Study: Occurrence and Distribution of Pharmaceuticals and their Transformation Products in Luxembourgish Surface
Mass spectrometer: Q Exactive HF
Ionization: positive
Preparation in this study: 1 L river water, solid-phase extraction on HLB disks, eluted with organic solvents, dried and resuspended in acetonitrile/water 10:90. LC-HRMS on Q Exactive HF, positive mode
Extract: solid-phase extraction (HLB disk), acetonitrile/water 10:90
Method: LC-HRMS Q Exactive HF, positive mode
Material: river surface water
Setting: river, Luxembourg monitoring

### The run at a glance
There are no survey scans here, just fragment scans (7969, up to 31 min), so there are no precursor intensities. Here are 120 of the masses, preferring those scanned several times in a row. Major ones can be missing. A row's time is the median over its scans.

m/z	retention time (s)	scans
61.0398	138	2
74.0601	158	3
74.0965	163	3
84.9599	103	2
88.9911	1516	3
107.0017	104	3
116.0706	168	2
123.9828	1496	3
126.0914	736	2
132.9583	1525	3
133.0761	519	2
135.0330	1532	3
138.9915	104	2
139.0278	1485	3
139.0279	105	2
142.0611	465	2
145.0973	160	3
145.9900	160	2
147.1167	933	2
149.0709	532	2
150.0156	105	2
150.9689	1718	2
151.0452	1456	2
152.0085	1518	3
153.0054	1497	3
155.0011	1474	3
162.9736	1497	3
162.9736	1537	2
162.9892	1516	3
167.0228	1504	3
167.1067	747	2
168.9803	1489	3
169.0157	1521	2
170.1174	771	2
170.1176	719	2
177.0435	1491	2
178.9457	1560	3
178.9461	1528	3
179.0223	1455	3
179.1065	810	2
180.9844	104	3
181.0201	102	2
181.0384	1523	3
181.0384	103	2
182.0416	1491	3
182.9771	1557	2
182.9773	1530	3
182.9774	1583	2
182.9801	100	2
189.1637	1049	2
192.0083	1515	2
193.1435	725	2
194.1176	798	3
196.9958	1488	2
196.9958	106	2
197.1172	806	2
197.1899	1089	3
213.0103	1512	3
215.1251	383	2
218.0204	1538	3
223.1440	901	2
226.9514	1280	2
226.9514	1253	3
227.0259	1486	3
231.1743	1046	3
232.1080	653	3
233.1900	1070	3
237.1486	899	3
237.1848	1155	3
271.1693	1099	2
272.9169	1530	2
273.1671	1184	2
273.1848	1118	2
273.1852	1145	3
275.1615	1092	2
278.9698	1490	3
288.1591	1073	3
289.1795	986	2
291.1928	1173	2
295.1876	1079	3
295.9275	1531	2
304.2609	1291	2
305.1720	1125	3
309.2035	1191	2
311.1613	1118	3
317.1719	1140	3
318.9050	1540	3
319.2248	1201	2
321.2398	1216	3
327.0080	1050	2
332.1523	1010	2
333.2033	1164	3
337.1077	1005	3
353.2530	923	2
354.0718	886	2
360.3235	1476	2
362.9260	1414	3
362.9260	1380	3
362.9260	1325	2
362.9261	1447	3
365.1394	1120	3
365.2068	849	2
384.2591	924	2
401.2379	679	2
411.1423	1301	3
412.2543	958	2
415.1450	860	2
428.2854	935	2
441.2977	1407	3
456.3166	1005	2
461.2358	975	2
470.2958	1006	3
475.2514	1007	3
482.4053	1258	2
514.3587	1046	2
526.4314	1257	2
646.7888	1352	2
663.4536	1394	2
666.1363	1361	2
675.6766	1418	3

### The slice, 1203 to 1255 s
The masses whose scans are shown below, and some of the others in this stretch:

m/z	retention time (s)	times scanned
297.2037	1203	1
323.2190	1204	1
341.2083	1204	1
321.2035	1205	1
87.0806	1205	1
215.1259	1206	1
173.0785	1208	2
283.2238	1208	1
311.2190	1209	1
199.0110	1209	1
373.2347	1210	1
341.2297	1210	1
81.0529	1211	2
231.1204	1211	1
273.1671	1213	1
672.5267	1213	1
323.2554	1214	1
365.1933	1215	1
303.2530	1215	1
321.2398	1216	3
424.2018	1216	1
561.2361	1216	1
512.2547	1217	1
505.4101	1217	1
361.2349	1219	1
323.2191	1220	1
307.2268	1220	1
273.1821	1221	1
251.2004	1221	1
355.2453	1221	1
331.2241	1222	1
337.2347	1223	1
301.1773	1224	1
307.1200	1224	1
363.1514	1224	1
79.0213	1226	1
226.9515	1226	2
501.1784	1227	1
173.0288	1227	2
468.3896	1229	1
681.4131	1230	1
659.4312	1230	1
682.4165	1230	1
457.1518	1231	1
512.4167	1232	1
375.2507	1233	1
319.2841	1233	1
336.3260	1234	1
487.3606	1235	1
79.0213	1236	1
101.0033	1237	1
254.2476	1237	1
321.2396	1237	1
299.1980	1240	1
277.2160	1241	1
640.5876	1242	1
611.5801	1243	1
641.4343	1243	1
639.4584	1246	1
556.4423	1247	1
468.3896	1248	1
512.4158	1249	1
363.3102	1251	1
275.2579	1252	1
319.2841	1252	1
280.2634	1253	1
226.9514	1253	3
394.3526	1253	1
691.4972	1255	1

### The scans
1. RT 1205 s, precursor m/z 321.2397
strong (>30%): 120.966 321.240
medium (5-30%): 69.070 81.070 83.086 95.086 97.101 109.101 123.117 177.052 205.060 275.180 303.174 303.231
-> Tentative composition C18H34NaO3+.

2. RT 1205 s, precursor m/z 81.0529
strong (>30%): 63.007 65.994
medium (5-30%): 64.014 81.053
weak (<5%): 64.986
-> Tentative composition C5H6N+. What was isolated is the M+1 isotope of that ion.

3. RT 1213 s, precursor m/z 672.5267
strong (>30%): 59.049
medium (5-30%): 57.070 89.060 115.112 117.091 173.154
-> C34H74NO11+; most likely C34H70O11 as [M+NH4]+. No structure assigned. Estimated probability 0.99. Likely class: Organooxygen compounds.
Chance of each structure for C34H70O11 [M+NH4]+:
  CCCCOC(C)COC(C)COC(C)COC(C)COC(C)COC(C)COC(C)COC(C)COC(C)COC(C)CO (20%)
  CCCCOCC(C)OCC(C)OCC(C)OCC(C)OCC(C)OCC(C)OCC(C)OCC(C)OCC(C)OCC(C)O (in silico) (18%)
  something else (62%)
Peaks:
  m/z 57.070 C4H9+
  m/z 59.049 C3H7O+
  m/z 89.060 C4H9O2+
  m/z 115.112 C7H15O+
  m/z 117.091 C6H13O2+
  m/z 173.154 C10H21O2+

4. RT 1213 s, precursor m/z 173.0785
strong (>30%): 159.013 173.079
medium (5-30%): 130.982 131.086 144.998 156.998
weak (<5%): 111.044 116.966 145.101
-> Tentative composition C6H14NaO4+. Another ion of the same compound would help confirm this.

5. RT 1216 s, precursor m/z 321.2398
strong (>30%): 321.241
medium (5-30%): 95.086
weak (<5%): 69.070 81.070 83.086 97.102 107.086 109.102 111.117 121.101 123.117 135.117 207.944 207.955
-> Tentative composition C18H34NaO3+. This spectrum alone may not be enough to confirm it. Estimated probability 0.63.
Peaks:
  m/z 69.070 C5H9+
  m/z 81.070 C6H9+
  m/z 83.086 C6H11+
  m/z 95.086 C7H11+
  m/z 97.102 C7H13+
  m/z 107.086 C8H11+
  m/z 109.102 C8H13+
  m/z 111.117 C8H15+
  m/z 121.101 C9H13+
  m/z 123.117 C9H15+ loss of C9H19NaO3
  m/z 135.117 C10H15+
  m/z 321.241 C18H34NaO3+ (precursor)

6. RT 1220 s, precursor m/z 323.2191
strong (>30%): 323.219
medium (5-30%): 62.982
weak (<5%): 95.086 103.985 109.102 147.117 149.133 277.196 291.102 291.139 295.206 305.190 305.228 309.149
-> Fragments with one fitting formula: 109.102 C8H13+, 95.086 C7H11+. No confident formula. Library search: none.

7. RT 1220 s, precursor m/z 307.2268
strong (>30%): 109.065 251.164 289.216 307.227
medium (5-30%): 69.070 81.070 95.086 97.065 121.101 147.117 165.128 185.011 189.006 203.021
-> Composition C19H31O3+; not identified further. Estimated probability 1.00.
Peaks:
  m/z 69.070 C5H9+
  m/z 81.070 C6H9+
  m/z 95.086 C7H11+
  m/z 97.065 C6H9O+
  m/z 109.065 C7H9O+ loss of C12H22O2
  m/z 121.101 C9H13+ loss of C10H18O3
  m/z 147.117 C11H15+ loss of C8H16O3
  m/z 165.128 C11H17O+ loss of C8H14O2
  m/z 251.164 C15H23O3+ loss of C4H8
  m/z 289.216 C19H29O2+ loss of H2O
  m/z 307.227 C19H31O3+ (precursor)

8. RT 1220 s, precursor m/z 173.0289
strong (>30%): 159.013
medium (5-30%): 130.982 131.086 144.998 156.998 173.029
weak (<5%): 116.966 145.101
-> Losses from the precursor: C2H4 to 144.998. No confident formula. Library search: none.

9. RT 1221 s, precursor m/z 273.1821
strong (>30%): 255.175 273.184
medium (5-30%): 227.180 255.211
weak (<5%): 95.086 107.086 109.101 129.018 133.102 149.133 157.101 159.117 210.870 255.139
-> Composition C16H26NaO2+; not identified further. Another ion of the same compound would help confirm this.

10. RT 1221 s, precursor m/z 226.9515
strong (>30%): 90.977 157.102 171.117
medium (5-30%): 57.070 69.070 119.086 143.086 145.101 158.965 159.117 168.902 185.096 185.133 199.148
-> Reads as salt cluster ion. Estimated probability 0.95.

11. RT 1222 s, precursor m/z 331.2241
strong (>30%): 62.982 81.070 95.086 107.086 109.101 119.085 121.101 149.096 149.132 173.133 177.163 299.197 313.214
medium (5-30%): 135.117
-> Tentative composition C19H32NaO3+. Another ion of the same compound would help confirm this. Estimated probability 0.71.
Peaks:
  m/z 81.070 C6H9+
  m/z 95.086 C7H11+
  m/z 107.086 C8H11+
  m/z 109.101 C8H13+
  m/z 119.085 C9H11+
  m/z 121.101 C9H13+
  m/z 135.117 C10H15+ loss of C9H17NaO3
  m/z 149.096 C10H13O+ loss of C9H19NaO2
  m/z 149.132 C11H17+ loss of C8H15NaO3
  m/z 173.133 C13H17+
  m/z 177.163 C13H21+ loss of C6H11NaO3
  m/z 313.214 C19H30NaO2+ loss of H2O

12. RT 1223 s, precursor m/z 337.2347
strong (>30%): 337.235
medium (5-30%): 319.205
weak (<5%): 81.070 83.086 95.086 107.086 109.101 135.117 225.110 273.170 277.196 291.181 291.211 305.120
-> Tentative composition C18H34NaO4+. This spectrum alone may not be enough to confirm it.

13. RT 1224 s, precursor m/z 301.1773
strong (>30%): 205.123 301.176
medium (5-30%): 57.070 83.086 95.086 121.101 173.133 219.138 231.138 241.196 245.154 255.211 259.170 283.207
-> C17H26NaO3+; most likely C17H26O3 as [M+Na]+. No structure assigned. This scan alone may not settle the call. Estimated probability 0.71.
Chance of each structure for C17H26O3 [M+Na]+:
  Paradol, CCCCCCCC(=O)CCc1ccc(O)c(OC)c1 (22%)
  something else (78%)
Peaks:
  m/z 57.070 C4H9+
  m/z 83.086 C6H11+
  m/z 95.086 C7H11+
  m/z 121.101 C9H13+ loss of C8H13NaO3
  m/z 173.133 C13H17+ loss of C4H9NaO3
  m/z 205.123 C13H17O2+ loss of C4H9NaO
  m/z 219.138 C14H19O2+ loss of C3H7NaO
  m/z 231.138 C15H19O2+
  m/z 245.154 C16H21O2+
  m/z 259.170 C17H23O2+
  m/z 301.176 C17H26NaO3+ (precursor)

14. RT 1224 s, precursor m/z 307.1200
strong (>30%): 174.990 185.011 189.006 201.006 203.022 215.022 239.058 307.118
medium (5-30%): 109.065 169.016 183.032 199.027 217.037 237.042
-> Losses from the precursor: C5H8 to 239.058. Fragments with one fitting formula: 109.065 C7H9O+. No confident formula. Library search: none.

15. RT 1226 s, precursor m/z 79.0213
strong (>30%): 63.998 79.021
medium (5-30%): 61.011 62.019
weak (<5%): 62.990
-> Best structure, with high confidence: Dimethyl sulfoxide, C[S+](C)[O-] (C2H6OS, [M+H]+). Estimated probability 0.90.
Chance of each structure for C2H6OS [M+H]+:
  Dimethyl sulfoxide, C[S+](C)[O-] (90%)
  something else (10%)
Peaks:
  m/z 61.011 C2H5S+ loss of H2O
  m/z 79.021 C2H7OS+ (precursor)

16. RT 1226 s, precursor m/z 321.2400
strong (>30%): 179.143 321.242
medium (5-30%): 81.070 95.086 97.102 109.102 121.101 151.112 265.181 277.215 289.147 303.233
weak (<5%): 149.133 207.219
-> Tentative composition C18H34NaO3+. This spectrum alone may not be enough to confirm it. Estimated probability 0.60.
Peaks:
  m/z 81.070 C6H9+
  m/z 95.086 C7H11+
  m/z 97.102 C7H13+
  m/z 109.102 C8H13+
  m/z 121.101 C9H13+
  m/z 149.133 C11H17+
  m/z 151.112 C10H15O+
  m/z 179.143 C12H19O+
  m/z 277.215 C16H30NaO2+ loss of C2H4O
  m/z 321.242 C18H34NaO3+ (precursor)

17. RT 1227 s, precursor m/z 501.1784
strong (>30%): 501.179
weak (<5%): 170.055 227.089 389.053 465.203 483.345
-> Tentative composition C23H36Cl2NaO6+. Estimated probability 0.64.
Peaks:
  m/z 227.089 C9H16NaO5+
  m/z 389.053 C15H20Cl2NaO6+ loss of C8H16
  m/z 465.203 C23H35ClNaO6+ loss of HCl
  m/z 501.179 C23H36Cl2NaO6+ (precursor)

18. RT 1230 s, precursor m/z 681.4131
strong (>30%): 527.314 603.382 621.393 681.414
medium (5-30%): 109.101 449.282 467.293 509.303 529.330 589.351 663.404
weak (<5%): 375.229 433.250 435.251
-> Tentatively Fucoxanthin, CC(=O)OC1CC(C)(C)C(=C=CC(C)=CC=CC(C)=CC=CC=C(C)C=CC=C(C)C(=O)CC23OC2(C)CC(O)CC3(C)C)C(C)(O)C1 (C42H58O6, [M+Na]+). Estimated probability 0.57. Likely class: Prenol lipids.
Chance of each structure for C42H58O6 [M+Na]+:
  Fucoxanthin, CC(=O)OC1CC(C)(C)C(=C=CC(C)=CC=CC(C)=CC=CC=C(C)C=CC=C(C)C(=O)CC23OC2(C)CC(O)CC3(C)C)C(C)(O)C1 (57%)
  something else (43%)
Peaks:
  m/z 109.101 C8H13+
  m/z 375.229 C24H32NaO2+
  m/z 433.250 C30H34NaO+
  m/z 435.251 C26H36NaO4+
  m/z 449.282 C31H38NaO+
  m/z 467.293 C31H40NaO2+
  m/z 509.303 C33H42NaO3+ loss of C9H16O3
  m/z 527.314 C33H44NaO4+ loss of C9H14O2
  m/z 529.330 C33H46NaO4+ loss of C9H12O2
  m/z 589.351 C35H50NaO6+ loss of C7H8
  m/z 621.393 C40H54NaO4+ loss of C2H4O2
  m/z 663.404 C42H56NaO5+ loss of H2O
  m/z 681.414 C42H58NaO6+ (precursor)

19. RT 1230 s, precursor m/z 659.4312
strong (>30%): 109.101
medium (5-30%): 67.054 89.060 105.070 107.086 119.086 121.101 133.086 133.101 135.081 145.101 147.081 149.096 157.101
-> Elutes with scan 18, and the two masses fit one molecule, C42H58O6, as [M+Na]+ there and [M+H]+ here. Fucoxanthin, C42H58O6, [M+H]+, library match (level 2). SMILES CC(=O)OC1CC(C)(C)C(=C=CC(C)=CC=CC(C)=CC=CC=C(C)C=CC=C(C)C(=O)CC23OC2(C)CC(O)CC3(C)C)C(C)(O)C1.
Peaks:
  m/z 67.054 C5H7+
  m/z 105.070 C8H9+
  m/z 107.086 C8H11+
  m/z 109.101 C8H13+
  m/z 119.086 C9H11+
  m/z 121.101 C9H13+
  m/z 133.101 C10H13+
  m/z 135.081 C9H11O+
  m/z 145.101 C11H13+
  m/z 147.081 C10H11O+
  m/z 149.096 C10H13O+
  m/z 157.101 C12H13+

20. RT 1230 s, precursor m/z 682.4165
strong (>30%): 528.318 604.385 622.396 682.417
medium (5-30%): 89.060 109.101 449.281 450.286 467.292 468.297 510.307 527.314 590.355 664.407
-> Composition C42H58NaO6+; not identified further. What was isolated is the M+1 isotope of that ion.

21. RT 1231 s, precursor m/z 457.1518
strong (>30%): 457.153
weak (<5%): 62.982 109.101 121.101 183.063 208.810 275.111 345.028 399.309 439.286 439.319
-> Fragments with one fitting formula: 121.101 C9H13+, 109.101 C8H13+. No confident formula. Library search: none.

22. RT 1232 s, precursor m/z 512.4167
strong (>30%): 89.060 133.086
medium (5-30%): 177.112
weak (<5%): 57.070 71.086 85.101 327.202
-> C26H58NO8+; most likely C26H54O8 as [M+NH4]+. No structure assigned. Estimated probability 0.94. Likely class: Organooxygen compounds.
Chance of each structure for C26H54O8 [M+NH4]+:
  Dodecylheptaglycol, CCCCCCCCCCCCOCCOCCOCCOCCOCCOCCOCCO (32%)
  CCCCCCCCCCC(C)OCCOCCOCCOCCOCCOCCOCCO (in silico) (4%)
  something else (64%)
Peaks:
  m/z 85.101 C6H13+
  m/z 89.060 C4H9O2+
  m/z 133.086 C6H13O3+
  m/z 177.112 C8H17O4+

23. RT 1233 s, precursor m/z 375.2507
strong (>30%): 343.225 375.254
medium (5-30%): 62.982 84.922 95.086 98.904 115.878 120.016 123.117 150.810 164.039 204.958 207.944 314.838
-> Losses from the precursor: CH4O to 343.225. Fragments with one fitting formula: 123.117 C9H15+, 95.086 C7H11+. No confident formula. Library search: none.

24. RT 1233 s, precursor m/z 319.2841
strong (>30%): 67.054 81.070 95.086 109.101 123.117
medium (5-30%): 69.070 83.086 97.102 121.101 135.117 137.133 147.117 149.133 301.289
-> C18H39O4+; most likely C18H38O4 as [M+H]+. No structure assigned. Estimated probability 0.82.
Peaks:
  m/z 67.054 C5H7+
  m/z 69.070 C5H9+
  m/z 81.070 C6H9+
  m/z 83.086 C6H11+
  m/z 95.086 C7H11+
  m/z 97.102 C7H13+
  m/z 109.101 C8H13+
  m/z 121.101 C9H13+
  m/z 123.117 C9H15+
  m/z 135.117 C10H15+
  m/z 137.133 C10H17+
  m/z 147.117 C11H15+
  m/z 149.133 C11H17+

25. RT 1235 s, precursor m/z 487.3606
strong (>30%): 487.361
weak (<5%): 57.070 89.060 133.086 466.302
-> C25H52NaO7+; most likely C25H52O7 as [M+Na]+. No structure assigned. Another ion of the same compound would help confirm this. Estimated probability 0.89.
Peaks:
  m/z 57.070 C4H9+
  m/z 487.361 C25H52NaO7+ (precursor)

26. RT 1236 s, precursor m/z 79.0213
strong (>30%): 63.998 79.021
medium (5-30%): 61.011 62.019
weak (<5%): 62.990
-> Best structure, with high confidence: Dimethyl sulfoxide, C[S+](C)[O-] (C2H6OS, [M+H]+). Estimated probability 0.90.
Chance of each structure for C2H6OS [M+H]+:
  Dimethyl sulfoxide, C[S+](C)[O-] (90%)
  something else (10%)
Peaks:
  m/z 61.011 C2H5S+ loss of H2O
  m/z 79.021 C2H7OS+ (precursor)

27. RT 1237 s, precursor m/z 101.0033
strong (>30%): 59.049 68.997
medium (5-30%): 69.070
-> Composition C2H6NaOS+; not identified further. Another ion of the same compound would help confirm this.

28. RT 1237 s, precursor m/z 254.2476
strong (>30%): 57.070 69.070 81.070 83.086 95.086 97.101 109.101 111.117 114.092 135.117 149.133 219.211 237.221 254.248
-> C16H32NO+; most likely C16H31NO as [M+H]+. No structure assigned. Estimated probability 0.75. Likely class: Fatty Acyls.
Peaks:
  m/z 57.070 C4H9+ loss of C12H23NO
  m/z 69.070 C5H9+ loss of C11H23NO
  m/z 81.070 C6H9+ loss of C10H23NO
  m/z 83.086 C6H11+ loss of C10H21NO
  m/z 95.086 C7H11+ loss of C9H21NO
  m/z 97.101 C7H13+ loss of C9H19NO
  m/z 109.101 C8H13+ loss of C8H19NO
  m/z 111.117 C8H15+ loss of C8H17NO
  m/z 114.092 C6H12NO+ loss of C10H20
  m/z 135.117 C10H15+
  m/z 219.211 C16H27+ loss of H2O + NH3
  m/z 237.221 C16H29O+ loss of NH3
  m/z 254.248 C16H32NO+ (precursor)

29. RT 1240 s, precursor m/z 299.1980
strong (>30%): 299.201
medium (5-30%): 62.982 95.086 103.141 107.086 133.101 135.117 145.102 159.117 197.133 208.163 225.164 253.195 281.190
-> Composition C18H28NaO2+; not identified further. Another ion of the same compound would help confirm this.

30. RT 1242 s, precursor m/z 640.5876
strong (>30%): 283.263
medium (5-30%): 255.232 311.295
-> Tentative composition C39H78NO5+.
Peaks:
  m/z 255.232 C16H31O2+
  m/z 283.263 C18H35O2+
  m/z 311.295 C20H39O2+

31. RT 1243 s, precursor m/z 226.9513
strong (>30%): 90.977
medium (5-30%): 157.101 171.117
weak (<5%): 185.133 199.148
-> Reads as salt cluster ion. Estimated probability 0.97.

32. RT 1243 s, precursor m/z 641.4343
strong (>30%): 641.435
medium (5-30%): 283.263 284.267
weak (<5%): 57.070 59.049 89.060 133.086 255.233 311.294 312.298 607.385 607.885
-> Fragments with one fitting formula: 89.060 C4H9O2+, 59.049 C3H7O+. No confident formula. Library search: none.

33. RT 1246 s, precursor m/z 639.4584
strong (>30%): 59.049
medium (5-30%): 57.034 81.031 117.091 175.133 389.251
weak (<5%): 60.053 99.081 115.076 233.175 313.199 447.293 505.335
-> Fragments with one fitting formula: 117.091 C6H13O2+, 59.049 C3H7O+, 57.034 C3H5O+. No confident formula. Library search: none.

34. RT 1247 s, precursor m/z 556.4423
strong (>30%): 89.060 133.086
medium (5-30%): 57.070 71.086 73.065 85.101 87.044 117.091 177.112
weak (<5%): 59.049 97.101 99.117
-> Likely Octaethylene glycol monododecyl ether, CCCCCCCCCCCCOCCOCCOCCOCCOCCOCCOCCOCCO or a close isomer (C28H58O9, [M+NH4]+). Estimated probability 0.74. Likely class: Organooxygen compounds.
Peaks:
  m/z 57.070 C4H9+
  m/z 71.086 C5H11+
  m/z 73.065 C4H9O+
  m/z 85.101 C6H13+
  m/z 87.044 C4H7O2+
  m/z 89.060 C4H9O2+
  m/z 99.117 C7H15+
  m/z 117.091 C6H13O2+
  m/z 133.086 C6H13O3+
  m/z 177.112 C8H17O4+

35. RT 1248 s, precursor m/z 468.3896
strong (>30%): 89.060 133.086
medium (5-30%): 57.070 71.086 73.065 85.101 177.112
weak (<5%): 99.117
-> [M+NH4]+ of C24H50O7; a weak lead is Hexaethylene glycol monododecyl ether, CCCCCCCCCCCCOCCOCCOCCOCCOCCOCCO or something close to it. Estimated probability 0.57. Likely class: Organooxygen compounds.
Peaks:
  m/z 57.070 C4H9+
  m/z 71.086 C5H11+
  m/z 73.065 C4H9O+
  m/z 85.101 C6H13+

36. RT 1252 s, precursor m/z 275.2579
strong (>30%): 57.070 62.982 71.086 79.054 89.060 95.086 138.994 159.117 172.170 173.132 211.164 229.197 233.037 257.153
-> Tentative composition C16H35O3+. This scan alone may not settle the call.

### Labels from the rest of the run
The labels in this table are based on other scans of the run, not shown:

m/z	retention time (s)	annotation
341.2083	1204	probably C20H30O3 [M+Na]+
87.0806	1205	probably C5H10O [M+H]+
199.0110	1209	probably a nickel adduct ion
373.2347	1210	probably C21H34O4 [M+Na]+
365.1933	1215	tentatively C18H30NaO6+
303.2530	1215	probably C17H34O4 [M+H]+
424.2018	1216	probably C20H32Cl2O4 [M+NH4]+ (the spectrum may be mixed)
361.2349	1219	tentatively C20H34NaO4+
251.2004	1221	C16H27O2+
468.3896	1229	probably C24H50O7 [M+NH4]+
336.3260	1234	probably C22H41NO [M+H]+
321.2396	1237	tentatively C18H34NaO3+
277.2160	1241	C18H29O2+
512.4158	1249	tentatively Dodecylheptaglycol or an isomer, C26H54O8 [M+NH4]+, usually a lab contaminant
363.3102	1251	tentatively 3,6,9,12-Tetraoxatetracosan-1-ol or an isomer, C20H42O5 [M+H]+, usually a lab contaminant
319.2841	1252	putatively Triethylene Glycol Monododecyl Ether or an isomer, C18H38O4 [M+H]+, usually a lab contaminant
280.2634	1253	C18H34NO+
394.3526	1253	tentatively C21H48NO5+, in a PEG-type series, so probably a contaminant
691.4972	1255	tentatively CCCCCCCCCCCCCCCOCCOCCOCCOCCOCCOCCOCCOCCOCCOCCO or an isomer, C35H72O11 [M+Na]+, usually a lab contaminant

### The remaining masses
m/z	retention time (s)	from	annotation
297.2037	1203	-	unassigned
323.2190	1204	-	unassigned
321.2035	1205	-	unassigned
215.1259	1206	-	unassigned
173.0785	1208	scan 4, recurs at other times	tentatively C6H14NaO4+ (perhaps background, or a peak's tail)
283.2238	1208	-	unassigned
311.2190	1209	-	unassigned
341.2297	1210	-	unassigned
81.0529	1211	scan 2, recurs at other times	perhaps an isotope peak of C5H6N+ (perhaps background, or a peak's tail)
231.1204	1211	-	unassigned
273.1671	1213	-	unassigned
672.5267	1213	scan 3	probably C34H70O11 [M+NH4]+
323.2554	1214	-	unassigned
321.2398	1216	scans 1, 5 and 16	tentatively C18H34NaO3+
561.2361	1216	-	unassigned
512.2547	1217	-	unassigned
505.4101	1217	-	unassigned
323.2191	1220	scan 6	unassigned
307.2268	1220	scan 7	C19H31O3+
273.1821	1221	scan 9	probably C16H26NaO2+
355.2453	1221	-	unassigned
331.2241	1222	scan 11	tentatively C19H32NaO3+
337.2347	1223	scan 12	tentatively C18H34NaO4+
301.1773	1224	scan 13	probably C17H26O3 [M+Na]+
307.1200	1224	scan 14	unassigned
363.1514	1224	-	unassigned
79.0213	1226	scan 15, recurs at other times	Dimethyl sulfoxide, C2H6OS [M+H]+, usually a lab contaminant (perhaps background, or a peak's tail)
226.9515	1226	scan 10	probably a salt cluster ion
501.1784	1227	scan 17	tentatively C23H36Cl2NaO6+
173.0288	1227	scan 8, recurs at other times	unassigned (perhaps background, or a peak's tail)
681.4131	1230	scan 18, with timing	probably [M+Na]+ of the molecule that gives 659.4312 (putatively Fucoxanthin)
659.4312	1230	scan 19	putatively Fucoxanthin, C42H58O6 [M+H]+
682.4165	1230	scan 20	perhaps an isotope peak of C42H58NaO6+
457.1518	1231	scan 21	unassigned
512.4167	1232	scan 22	probably C26H54O8 [M+NH4]+
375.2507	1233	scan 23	unassigned
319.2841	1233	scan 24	probably C18H38O4 [M+H]+
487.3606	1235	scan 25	probably C25H52O7 [M+Na]+
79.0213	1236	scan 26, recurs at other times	Dimethyl sulfoxide, C2H6OS [M+H]+, usually a lab contaminant (perhaps background, or a peak's tail)
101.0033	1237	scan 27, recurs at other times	probably C2H6NaOS+ (perhaps background, or a peak's tail)
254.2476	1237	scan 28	probably C16H31NO [M+H]+
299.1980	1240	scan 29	probably C18H28NaO2+
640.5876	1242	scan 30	tentatively C39H78NO5+
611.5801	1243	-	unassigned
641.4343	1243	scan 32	unassigned
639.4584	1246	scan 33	unassigned
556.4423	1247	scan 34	likely Octaethylene glycol monododecyl ether or an isomer, C28H58O9 [M+NH4]+, usually a lab contaminant
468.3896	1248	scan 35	tentatively Hexaethylene glycol monododecyl ether or an isomer, C24H50O7 [M+NH4]+, usually a lab contaminant
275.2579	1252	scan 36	tentatively C16H35O3+
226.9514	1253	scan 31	probably a salt cluster ion

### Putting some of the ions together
- At 1230 s, 2 masses probably come from one molecule, putatively Fucoxanthin (C42H58O6): 659.4312 [M+H]+ and 681.4131 [M+Na]+.